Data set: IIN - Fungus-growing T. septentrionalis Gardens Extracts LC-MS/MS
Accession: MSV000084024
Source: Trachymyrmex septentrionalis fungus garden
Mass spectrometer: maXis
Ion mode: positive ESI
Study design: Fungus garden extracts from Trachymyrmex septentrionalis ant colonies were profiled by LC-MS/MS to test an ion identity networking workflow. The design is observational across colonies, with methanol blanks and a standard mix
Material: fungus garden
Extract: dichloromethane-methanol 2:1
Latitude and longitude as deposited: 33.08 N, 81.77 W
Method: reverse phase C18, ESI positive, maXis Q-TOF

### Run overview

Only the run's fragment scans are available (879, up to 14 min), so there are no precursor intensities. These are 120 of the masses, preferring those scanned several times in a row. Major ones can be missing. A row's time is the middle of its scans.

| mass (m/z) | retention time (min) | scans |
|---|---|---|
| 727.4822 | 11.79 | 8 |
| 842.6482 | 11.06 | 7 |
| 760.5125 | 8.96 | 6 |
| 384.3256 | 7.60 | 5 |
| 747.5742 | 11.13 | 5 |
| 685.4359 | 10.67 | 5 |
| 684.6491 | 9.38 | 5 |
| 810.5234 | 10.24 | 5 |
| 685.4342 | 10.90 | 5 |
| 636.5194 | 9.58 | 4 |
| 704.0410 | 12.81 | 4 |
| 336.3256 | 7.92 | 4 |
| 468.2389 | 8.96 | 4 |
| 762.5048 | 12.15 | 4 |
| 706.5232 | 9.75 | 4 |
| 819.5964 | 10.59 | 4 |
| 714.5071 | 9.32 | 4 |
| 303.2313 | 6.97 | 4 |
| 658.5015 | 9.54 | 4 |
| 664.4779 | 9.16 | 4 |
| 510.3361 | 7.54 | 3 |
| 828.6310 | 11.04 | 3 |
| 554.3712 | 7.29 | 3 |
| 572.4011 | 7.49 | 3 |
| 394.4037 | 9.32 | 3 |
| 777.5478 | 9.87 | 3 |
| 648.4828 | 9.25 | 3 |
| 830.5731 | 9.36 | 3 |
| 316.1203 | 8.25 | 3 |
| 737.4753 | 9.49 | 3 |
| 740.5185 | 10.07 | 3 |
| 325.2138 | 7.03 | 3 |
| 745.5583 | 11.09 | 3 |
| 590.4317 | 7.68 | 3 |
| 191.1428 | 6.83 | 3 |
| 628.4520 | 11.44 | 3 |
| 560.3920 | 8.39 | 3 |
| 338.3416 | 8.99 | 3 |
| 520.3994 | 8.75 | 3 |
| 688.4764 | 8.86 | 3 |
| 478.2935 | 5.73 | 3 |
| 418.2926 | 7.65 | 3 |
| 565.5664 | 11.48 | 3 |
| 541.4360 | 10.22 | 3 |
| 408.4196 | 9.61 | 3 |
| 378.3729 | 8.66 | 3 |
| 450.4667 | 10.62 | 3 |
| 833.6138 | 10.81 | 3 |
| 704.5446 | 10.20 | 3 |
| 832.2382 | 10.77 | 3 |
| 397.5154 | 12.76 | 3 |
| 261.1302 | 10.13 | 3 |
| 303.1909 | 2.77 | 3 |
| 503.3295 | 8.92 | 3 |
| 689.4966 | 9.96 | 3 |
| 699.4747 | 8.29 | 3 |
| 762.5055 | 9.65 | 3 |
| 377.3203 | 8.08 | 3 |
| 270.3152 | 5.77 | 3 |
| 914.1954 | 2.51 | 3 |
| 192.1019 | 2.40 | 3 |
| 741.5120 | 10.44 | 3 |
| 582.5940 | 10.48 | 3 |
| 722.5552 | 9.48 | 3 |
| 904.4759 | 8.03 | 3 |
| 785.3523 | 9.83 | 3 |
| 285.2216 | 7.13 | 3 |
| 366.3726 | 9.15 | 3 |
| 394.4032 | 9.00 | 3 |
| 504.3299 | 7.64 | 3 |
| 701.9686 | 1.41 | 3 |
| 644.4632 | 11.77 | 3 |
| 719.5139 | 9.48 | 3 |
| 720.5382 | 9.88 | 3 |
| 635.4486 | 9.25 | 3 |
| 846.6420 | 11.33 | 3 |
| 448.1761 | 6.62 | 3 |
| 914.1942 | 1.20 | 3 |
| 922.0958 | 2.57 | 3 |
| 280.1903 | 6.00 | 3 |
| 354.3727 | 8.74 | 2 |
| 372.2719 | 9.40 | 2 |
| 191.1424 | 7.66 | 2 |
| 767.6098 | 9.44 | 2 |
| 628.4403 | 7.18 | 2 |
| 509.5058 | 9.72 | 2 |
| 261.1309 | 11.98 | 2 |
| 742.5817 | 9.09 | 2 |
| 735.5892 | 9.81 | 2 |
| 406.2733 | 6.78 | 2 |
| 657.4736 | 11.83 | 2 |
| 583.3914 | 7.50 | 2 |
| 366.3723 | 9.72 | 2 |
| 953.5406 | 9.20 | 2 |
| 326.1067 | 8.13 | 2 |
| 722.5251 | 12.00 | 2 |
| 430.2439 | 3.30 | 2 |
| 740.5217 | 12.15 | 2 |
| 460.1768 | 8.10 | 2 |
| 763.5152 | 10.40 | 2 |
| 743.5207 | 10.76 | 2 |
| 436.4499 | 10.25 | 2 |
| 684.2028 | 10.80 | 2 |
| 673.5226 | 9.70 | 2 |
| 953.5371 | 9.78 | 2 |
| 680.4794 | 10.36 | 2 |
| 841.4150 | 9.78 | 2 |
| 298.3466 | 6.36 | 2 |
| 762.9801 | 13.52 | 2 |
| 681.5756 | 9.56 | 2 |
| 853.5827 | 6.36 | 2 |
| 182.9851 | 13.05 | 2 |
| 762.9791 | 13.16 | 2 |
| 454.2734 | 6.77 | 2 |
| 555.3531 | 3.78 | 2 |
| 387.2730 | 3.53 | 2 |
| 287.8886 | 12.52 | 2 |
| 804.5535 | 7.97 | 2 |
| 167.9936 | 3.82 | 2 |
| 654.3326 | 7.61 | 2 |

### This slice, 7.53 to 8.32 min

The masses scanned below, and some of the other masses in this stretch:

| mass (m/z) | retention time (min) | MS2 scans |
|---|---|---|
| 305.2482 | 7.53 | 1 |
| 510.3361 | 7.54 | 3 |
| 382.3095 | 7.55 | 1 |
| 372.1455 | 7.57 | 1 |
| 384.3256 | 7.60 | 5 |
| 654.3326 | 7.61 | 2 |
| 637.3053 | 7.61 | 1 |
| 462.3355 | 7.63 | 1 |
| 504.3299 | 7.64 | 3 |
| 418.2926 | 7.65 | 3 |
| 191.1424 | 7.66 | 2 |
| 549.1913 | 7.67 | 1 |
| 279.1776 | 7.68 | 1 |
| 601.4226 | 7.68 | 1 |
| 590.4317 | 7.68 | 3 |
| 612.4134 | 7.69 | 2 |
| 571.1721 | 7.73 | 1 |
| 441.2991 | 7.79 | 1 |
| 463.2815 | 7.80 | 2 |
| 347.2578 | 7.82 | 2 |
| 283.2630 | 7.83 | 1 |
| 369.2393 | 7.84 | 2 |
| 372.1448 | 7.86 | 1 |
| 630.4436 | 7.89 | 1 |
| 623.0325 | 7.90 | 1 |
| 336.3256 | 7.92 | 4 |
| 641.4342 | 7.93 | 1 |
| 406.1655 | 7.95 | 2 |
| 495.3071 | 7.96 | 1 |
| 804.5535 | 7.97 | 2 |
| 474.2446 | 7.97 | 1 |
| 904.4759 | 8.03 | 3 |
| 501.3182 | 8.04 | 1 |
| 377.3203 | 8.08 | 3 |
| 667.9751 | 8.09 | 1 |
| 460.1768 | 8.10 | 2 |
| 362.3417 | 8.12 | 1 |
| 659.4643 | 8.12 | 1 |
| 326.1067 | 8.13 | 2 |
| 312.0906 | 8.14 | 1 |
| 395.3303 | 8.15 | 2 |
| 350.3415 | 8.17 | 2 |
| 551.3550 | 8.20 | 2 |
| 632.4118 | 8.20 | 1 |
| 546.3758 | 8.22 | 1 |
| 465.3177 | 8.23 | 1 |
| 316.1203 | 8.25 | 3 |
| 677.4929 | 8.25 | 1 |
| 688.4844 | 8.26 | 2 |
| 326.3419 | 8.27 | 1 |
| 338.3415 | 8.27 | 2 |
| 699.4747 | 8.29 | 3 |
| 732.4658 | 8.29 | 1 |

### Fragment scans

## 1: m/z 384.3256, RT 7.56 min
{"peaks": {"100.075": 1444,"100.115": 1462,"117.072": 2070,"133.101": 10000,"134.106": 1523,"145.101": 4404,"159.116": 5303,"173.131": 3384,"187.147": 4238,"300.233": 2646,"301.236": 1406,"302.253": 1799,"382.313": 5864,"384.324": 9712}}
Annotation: Composition C26H42NO+; not identified further. Confidence 0.92.
Peaks:
100.075 C5H10NO+
133.101 C10H13+
145.101 C11H13+
159.116 C12H15+
173.131 C13H17+
187.147 C14H19+
300.233 C20H30NO+
384.324 C26H42NO+ (precursor)
Ranked candidates for C26H41NO [M+H]+:
0.14 CC1=C(C2CCCCN2)C2(C)CCC3C(C(C)C=C4CC(O)CCC43C)C2C1
0.09 CC(=O)C1=CCC2(C)C3CCC4C(C)(C)C(N(C)C)CCC45CC35CCC12C
0.05 CC(=O)C1CCC2(C)C3CCC4C(=CC3=CCC12C)CCC(N(C)C)C4(C)C
0.05 CC1=C(C2CCCNC2)C2(C)CCC3C(C(C)C=C4CC(O)CCC43C)C2C1
0.67 other

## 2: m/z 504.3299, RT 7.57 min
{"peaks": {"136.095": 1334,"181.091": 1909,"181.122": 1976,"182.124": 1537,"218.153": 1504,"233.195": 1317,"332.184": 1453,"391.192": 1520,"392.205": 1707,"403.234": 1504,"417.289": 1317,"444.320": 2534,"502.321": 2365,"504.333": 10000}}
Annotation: Composition C27H47NNaO6+; not identified further. A better scan would help confirm this.

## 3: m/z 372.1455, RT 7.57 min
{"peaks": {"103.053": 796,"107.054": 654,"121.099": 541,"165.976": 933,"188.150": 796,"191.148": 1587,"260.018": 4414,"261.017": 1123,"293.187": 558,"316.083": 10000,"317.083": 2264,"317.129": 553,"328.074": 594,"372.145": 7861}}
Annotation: C21H26NOS2+; most likely C21H25NOS2 as [M+H]+. No structure assigned. Confidence 0.88.
Peaks:
103.053 C8H7+
260.018 C13H10NOS2+
316.083 C17H18NOS2+
372.145 C21H26NOS2+ (precursor)
Ranked candidates for C21H25NOS2 [M+H]+:
0.19 CC(C)(C)c1cc(Sc2nc3ccccc3s2)cc(C(C)(C)C)c1O (in silico)
0.04 CC(C)(C)c1cc(Sc2nc3ccccc3s2)c(O)c(C(C)(C)C)c1 (in silico)
0.77 other

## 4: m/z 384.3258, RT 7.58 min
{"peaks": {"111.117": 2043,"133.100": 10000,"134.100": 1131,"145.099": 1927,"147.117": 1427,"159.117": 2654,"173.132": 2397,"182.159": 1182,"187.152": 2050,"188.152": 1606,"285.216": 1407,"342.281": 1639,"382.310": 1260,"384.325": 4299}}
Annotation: Composition C26H42NO+; not identified further. Confidence 0.92.
Peaks:
111.117 C8H15+
133.100 C10H13+
147.117 C11H15+
159.117 C12H15+
173.132 C13H17+
342.281 C23H36NO+
384.325 C26H42NO+ (precursor)
Ranked candidates for C26H41NO [M+H]+:
0.10 CC(=O)C1CCC2(C)C3CCC4C(=CC3=CCC12C)CCC(N(C)C)C4(C)C
0.10 CC1=C(C2CCCCN2)C2(C)CCC3C(C(C)C=C4CC(O)CCC43C)C2C1
0.06 CCC1C=C2CC(O)CCC2(C)C2CCC3(C)C(C4CCCNC4)=CCC3C12
0.05 CCC1C=C2CC(O)CCC2(C)C2CCC3(C)C(C4CCNC4)=C(C)CC3C12
0.03 CC1=C(C2CCCNC2)C2(C)CCC3C(C(C)C=C4CC(O)CCC43C)C2C1
0.66 other

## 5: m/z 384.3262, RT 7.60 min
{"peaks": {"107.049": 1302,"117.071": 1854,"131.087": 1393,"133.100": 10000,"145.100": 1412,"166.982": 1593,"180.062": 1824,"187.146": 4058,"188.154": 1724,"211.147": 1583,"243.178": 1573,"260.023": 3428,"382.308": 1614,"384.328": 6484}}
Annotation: Ion formula probably C26H42NO+. A better scan would help confirm this.

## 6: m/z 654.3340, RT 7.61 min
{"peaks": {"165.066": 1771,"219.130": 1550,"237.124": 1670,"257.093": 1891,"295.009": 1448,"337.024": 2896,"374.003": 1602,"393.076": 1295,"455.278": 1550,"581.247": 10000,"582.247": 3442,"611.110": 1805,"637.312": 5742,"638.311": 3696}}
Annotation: Ion formula probably C33H54NO8P2+. This spectrum alone may not be enough to confirm it. Confidence 0.54.
Peaks:
165.066 C6H14O3P+
237.124 C10H22O4P+
257.093 C12H18O4P+
581.247 C29H43O8P2+
Ranked candidates for C33H50O8P2 [M+NH4]+:
0.25 CC(C)(C)c1ccc(OP2(=O)OCC3(CO2)COP(=O)(Oc2ccc(C(C)(C)C)cc2C(C)(C)C)OC3)c(C(C)(C)C)c1
0.75 other

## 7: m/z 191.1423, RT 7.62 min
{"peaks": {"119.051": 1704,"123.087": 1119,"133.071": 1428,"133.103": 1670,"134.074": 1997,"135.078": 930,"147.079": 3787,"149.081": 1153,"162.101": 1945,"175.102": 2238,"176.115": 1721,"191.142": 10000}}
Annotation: Ion formula probably C13H19O+. Much of the strong signal is not assigned to this ion.

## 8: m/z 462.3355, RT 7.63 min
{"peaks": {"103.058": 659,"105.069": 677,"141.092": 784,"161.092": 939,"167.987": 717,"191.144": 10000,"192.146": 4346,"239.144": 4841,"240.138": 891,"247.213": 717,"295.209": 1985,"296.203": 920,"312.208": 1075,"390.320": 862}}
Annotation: C31H44NO2+; most likely C31H40O2 as [M+NH4]+. No structure assigned. A better scan would help confirm this. Confidence 0.80.
Peaks:
105.069 C8H9+
141.092 C8H13O2+
191.144 C13H19O+
239.144 C17H19O+
240.138 C16H18NO+
296.203 C20H26NO+

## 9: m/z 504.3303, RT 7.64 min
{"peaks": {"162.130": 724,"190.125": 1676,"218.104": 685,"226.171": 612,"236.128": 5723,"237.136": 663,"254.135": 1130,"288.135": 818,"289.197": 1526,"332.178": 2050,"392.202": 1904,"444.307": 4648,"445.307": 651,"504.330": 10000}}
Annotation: C27H47NNaO6+; most likely C27H47NO6 as [M+Na]+. No structure assigned. A better scan would help confirm this. Confidence 0.89.
Peaks:
218.104 C9H16NO5+
236.128 C13H18NO3+
254.135 C11H21NNaO4+
392.202 C19H31NNaO6+
444.307 C25H43NNaO4+
504.330 C27H47NNaO6+ (precursor)

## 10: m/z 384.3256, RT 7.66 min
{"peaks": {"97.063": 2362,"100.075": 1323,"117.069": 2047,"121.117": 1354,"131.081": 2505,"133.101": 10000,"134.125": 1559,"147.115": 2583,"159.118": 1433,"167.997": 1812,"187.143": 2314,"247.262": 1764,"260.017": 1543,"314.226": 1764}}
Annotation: Ion formula probably C26H42NO+. Much of the strong signal is not assigned to this ion.

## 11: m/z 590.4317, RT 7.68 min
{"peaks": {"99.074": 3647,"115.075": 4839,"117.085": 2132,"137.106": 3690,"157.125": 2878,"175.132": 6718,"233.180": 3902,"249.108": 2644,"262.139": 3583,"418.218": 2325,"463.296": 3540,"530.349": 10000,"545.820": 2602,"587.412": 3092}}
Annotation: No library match. No confident formula.

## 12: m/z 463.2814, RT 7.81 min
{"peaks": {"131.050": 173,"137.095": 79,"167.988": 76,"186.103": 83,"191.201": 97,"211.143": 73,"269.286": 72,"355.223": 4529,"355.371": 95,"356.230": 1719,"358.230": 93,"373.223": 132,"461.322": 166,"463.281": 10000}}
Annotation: C28H40NaO4+; most likely C28H40O4 as [M+Na]+. No structure assigned. Confidence 0.74.
Peaks:
355.223 C21H32NaO3+
463.281 C28H40NaO4+ (precursor)
Ranked candidates for C28H40O4 [M+Na]+:
0.48 Jiangxienone, CC(C)C(C)C=CC(C)C1CCC2C(=CC(=O)OC3(C)CCC=CC3=O)C(=O)CCC21C
0.52 other

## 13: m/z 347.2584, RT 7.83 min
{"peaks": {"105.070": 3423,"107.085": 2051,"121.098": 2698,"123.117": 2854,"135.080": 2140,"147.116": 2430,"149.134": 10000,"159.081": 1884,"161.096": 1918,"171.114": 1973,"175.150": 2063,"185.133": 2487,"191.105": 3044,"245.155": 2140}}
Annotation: Composition C22H35O3+; not identified further. Much of the strong signal is not assigned to this ion.

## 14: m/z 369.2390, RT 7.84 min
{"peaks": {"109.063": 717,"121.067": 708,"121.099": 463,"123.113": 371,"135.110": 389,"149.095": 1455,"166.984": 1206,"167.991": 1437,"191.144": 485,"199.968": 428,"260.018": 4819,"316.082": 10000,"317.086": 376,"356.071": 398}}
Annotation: Ion formula probably C22H34NaO3+. This ion alone may not settle the call. Much of the strong signal is not assigned to this ion.

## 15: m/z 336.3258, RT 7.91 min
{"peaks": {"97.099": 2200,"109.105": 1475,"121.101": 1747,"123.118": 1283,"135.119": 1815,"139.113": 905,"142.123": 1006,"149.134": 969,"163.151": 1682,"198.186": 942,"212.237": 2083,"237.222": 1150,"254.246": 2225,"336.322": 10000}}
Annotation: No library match. No confident formula. By mass alone: 139.113 C9H15O+, 123.118 C9H15+, 121.101 C9H13+.

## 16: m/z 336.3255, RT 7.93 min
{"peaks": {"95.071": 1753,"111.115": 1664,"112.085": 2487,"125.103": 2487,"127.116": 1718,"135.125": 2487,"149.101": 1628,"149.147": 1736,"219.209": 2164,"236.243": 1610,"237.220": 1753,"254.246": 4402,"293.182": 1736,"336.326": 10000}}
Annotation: Ion formula probably C22H42NO+. A better scan would help confirm this. Much of the strong signal is not assigned to this ion.

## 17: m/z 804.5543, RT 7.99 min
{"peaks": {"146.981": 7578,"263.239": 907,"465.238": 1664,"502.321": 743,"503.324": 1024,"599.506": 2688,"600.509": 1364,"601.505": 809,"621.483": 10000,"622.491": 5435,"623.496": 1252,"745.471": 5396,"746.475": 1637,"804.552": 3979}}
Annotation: Ion formula probably C44H80NNaO8P+. Confidence 0.77. Likely class: Glycerophospholipids.
Peaks:
146.981 C2H5NaO4P+
263.239 C18H31O+
745.471 C41H71NaO8P+
804.552 C44H80NNaO8P+ (precursor)

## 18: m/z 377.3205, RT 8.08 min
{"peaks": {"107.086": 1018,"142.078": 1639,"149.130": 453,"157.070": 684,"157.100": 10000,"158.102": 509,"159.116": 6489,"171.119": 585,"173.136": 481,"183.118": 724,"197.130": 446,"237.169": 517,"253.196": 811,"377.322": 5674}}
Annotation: Ion formula probably C28H41+. Confidence 0.75.
Peaks:
107.086 C8H11+
157.100 C12H13+
159.116 C12H15+
253.196 C19H25+
377.322 C28H41+ (precursor)

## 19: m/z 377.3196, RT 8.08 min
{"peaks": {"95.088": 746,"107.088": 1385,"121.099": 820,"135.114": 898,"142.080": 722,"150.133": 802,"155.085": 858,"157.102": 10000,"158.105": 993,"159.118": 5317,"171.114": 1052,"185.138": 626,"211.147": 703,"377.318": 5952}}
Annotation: Composition C28H41+; not identified further. This ion alone may not settle the call. Confidence 0.96.
Peaks:
155.085 C12H11+
157.102 C12H13+
159.118 C12H15+
211.147 C16H19+
377.318 C28H41+ (precursor)

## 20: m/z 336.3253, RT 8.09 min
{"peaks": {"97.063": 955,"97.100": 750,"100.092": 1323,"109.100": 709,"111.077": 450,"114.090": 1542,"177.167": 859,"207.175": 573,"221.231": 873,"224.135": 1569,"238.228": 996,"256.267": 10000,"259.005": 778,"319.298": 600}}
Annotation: Ion formula probably C22H42NO+. A better scan would help confirm this. Much of the strong signal is not assigned to this ion.

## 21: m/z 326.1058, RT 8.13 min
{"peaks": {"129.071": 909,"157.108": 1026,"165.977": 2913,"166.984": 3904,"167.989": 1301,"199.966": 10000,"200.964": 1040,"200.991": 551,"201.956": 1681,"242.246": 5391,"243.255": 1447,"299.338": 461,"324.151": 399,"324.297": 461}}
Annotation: Ion formula probably C16H24NS3+. Confidence 0.53.
Peaks:
129.071 C10H9+
165.977 C7H4NS2+
199.966 C7H6NS3+

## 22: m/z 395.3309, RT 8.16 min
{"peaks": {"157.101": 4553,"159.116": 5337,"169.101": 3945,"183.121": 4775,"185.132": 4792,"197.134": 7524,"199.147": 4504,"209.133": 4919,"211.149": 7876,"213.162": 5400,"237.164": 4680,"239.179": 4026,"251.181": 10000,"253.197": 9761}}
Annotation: Composition C28H43O+; not identified further. Confidence 1.00. Likely class: Steroids and steroid derivatives.
Peaks:
157.101 C12H13+
159.116 C12H15+
169.101 C13H13+
185.132 C14H17+
199.147 C15H19+
209.133 C16H17+
211.149 C16H19+
213.162 C16H21+
237.164 C18H21+
239.179 C18H23+
251.181 C19H23+
253.197 C19H25+
Ranked candidates:
0.26 Cerevisterol, CC(C)C(C)C=CC(C)C1CCC2C3=CC(O)C4(O)CC(O)CCC4(C)C3CCC21C as [M+H-2H2O]+
0.14 ergosta-5,7,22,24(28)-tetraen-3beta-ol, C=C(C=CC(C)C1CCC2C3=CC=C4CC(O)CCC4(C)C3CCC21C)C(C)C as [M+H]+
0.06 2beta,3beta,12alpha-trihydroxyergosta-7,22-diene, CC(C)C(C)C=CC(C)C1CCC2C3=CCC4CC(O)C(O)CC4(C)C3CC(O)C21C as [M+H-2H2O]+
0.54 other

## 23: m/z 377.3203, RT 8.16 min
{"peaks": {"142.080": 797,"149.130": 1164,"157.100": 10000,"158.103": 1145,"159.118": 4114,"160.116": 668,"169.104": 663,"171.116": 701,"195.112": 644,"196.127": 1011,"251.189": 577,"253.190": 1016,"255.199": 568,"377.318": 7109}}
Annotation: Composition C28H41+; not identified further. This ion alone may not settle the call. Confidence 0.98.
Peaks:
157.100 C12H13+
171.116 C13H15+
377.318 C28H41+ (precursor)

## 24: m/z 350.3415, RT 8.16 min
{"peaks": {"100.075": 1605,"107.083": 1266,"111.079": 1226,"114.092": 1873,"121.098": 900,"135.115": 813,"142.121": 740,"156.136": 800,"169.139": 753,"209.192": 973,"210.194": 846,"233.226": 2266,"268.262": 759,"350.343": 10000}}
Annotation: Ion formula probably C23H44NO+.

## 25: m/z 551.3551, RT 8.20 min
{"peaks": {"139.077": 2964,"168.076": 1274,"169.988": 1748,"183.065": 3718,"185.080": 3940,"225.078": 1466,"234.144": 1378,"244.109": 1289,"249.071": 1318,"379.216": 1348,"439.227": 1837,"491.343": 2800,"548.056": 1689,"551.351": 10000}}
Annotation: Ion formula probably C29H52NaO8+. A better scan would help confirm this.

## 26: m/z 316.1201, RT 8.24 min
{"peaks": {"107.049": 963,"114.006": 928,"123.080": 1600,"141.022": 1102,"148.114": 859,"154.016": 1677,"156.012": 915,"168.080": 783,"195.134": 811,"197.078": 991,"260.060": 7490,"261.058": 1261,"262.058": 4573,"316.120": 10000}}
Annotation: Tentatively Bumetrizole, Cc1cc(-n2nc3ccc(Cl)cc3n2)c(O)c(C(C)(C)C)c1 (C17H18ClN3O, [M+H]+). Confidence 0.61. Likely class: Azoles.
Peaks:
107.049 C7H7O+
123.080 C8H11O+
141.022 C6H6ClN2+
154.016 C6H5ClN3+
168.080 C12H10N+
260.060 C13H11ClN3O+
316.120 C17H19ClN3O+ (precursor)
Ranked candidates for C17H18ClN3O [M+H]+:
0.61 Bumetrizole, Cc1cc(-n2nc3ccc(Cl)cc3n2)c(O)c(C(C)(C)C)c1
0.39 other

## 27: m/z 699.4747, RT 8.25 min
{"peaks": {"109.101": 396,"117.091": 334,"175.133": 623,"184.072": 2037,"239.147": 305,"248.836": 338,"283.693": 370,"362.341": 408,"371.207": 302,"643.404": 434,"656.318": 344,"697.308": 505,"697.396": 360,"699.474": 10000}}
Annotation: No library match. No confident formula. By mass alone: 109.101 C8H13+.

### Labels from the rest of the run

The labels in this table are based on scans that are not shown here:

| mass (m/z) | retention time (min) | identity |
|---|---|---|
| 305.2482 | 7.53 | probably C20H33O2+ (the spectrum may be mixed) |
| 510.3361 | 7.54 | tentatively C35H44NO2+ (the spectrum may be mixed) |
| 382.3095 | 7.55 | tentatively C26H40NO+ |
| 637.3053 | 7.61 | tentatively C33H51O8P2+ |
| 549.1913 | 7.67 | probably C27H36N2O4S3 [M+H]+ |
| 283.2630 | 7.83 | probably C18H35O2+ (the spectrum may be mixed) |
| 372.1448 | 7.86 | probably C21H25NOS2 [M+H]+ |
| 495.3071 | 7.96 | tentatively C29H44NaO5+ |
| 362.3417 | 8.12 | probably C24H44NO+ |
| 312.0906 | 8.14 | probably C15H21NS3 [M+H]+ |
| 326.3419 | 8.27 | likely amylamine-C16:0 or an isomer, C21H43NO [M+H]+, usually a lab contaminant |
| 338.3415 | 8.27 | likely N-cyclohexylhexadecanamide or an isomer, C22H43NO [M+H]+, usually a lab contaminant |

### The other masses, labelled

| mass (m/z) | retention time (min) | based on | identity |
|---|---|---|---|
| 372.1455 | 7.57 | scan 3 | probably C21H25NOS2 [M+H]+ |
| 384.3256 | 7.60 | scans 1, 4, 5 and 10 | C26H42NO+ |
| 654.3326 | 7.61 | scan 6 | tentatively C33H54NO8P2+ |
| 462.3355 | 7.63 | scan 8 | probably C31H40O2 [M+NH4]+ |
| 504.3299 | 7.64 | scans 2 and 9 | probably C27H47NO6 [M+Na]+ |
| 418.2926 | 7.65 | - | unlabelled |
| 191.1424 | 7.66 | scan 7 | tentatively C13H19O+ (the spectrum may be mixed) |
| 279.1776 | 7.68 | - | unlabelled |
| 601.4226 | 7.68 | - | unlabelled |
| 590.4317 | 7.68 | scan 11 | unlabelled |
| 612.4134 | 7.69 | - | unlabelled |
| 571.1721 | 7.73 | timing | probably [M+Na]+ of the molecule that gives 549.1913 (C27H36N2O4S3) |
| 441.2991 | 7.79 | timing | probably [M+H]+ of the molecule that gives 463.2815 (C28H40O4) |
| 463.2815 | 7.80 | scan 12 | probably C28H40O4 [M+Na]+ |
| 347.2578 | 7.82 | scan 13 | probably C22H35O3+ (the spectrum may be mixed) |
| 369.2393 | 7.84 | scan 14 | tentatively C22H34NaO3+ (the spectrum may be mixed) |
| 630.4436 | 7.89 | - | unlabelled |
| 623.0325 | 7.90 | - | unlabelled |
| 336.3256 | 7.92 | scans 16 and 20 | tentatively C22H42NO+ (the spectrum may be mixed) |
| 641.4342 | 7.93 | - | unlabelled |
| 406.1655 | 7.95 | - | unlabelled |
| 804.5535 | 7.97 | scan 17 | tentatively C44H80NNaO8P+ |
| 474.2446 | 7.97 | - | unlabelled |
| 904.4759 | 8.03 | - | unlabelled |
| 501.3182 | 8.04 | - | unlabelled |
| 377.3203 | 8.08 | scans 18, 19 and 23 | tentatively C28H41+ |
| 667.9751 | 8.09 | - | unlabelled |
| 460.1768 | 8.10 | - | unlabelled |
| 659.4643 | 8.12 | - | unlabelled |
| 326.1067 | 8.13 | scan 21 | tentatively C16H24NS3+ |
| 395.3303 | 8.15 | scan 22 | C28H43O+ |
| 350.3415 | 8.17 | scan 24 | tentatively C23H44NO+ |
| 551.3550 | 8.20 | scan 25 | tentatively C29H52NaO8+ |
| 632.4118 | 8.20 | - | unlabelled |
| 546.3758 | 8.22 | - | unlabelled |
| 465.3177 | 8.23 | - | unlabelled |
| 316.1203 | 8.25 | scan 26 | tentatively Bumetrizole, C17H18ClN3O [M+H]+, usually a lab contaminant |
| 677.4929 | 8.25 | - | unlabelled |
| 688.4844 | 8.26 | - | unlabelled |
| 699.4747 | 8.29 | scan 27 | unlabelled |
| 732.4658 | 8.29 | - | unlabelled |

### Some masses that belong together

- At 7.67 min, 2 masses probably come from one molecule, C27H36N2O4S3: 549.1913 [M+H]+ and 571.1721 [M+Na]+.
- At 7.80 min, 2 masses probably come from one molecule, C28H40O4: 463.2815 [M+Na]+ and 441.2991 [M+H]+.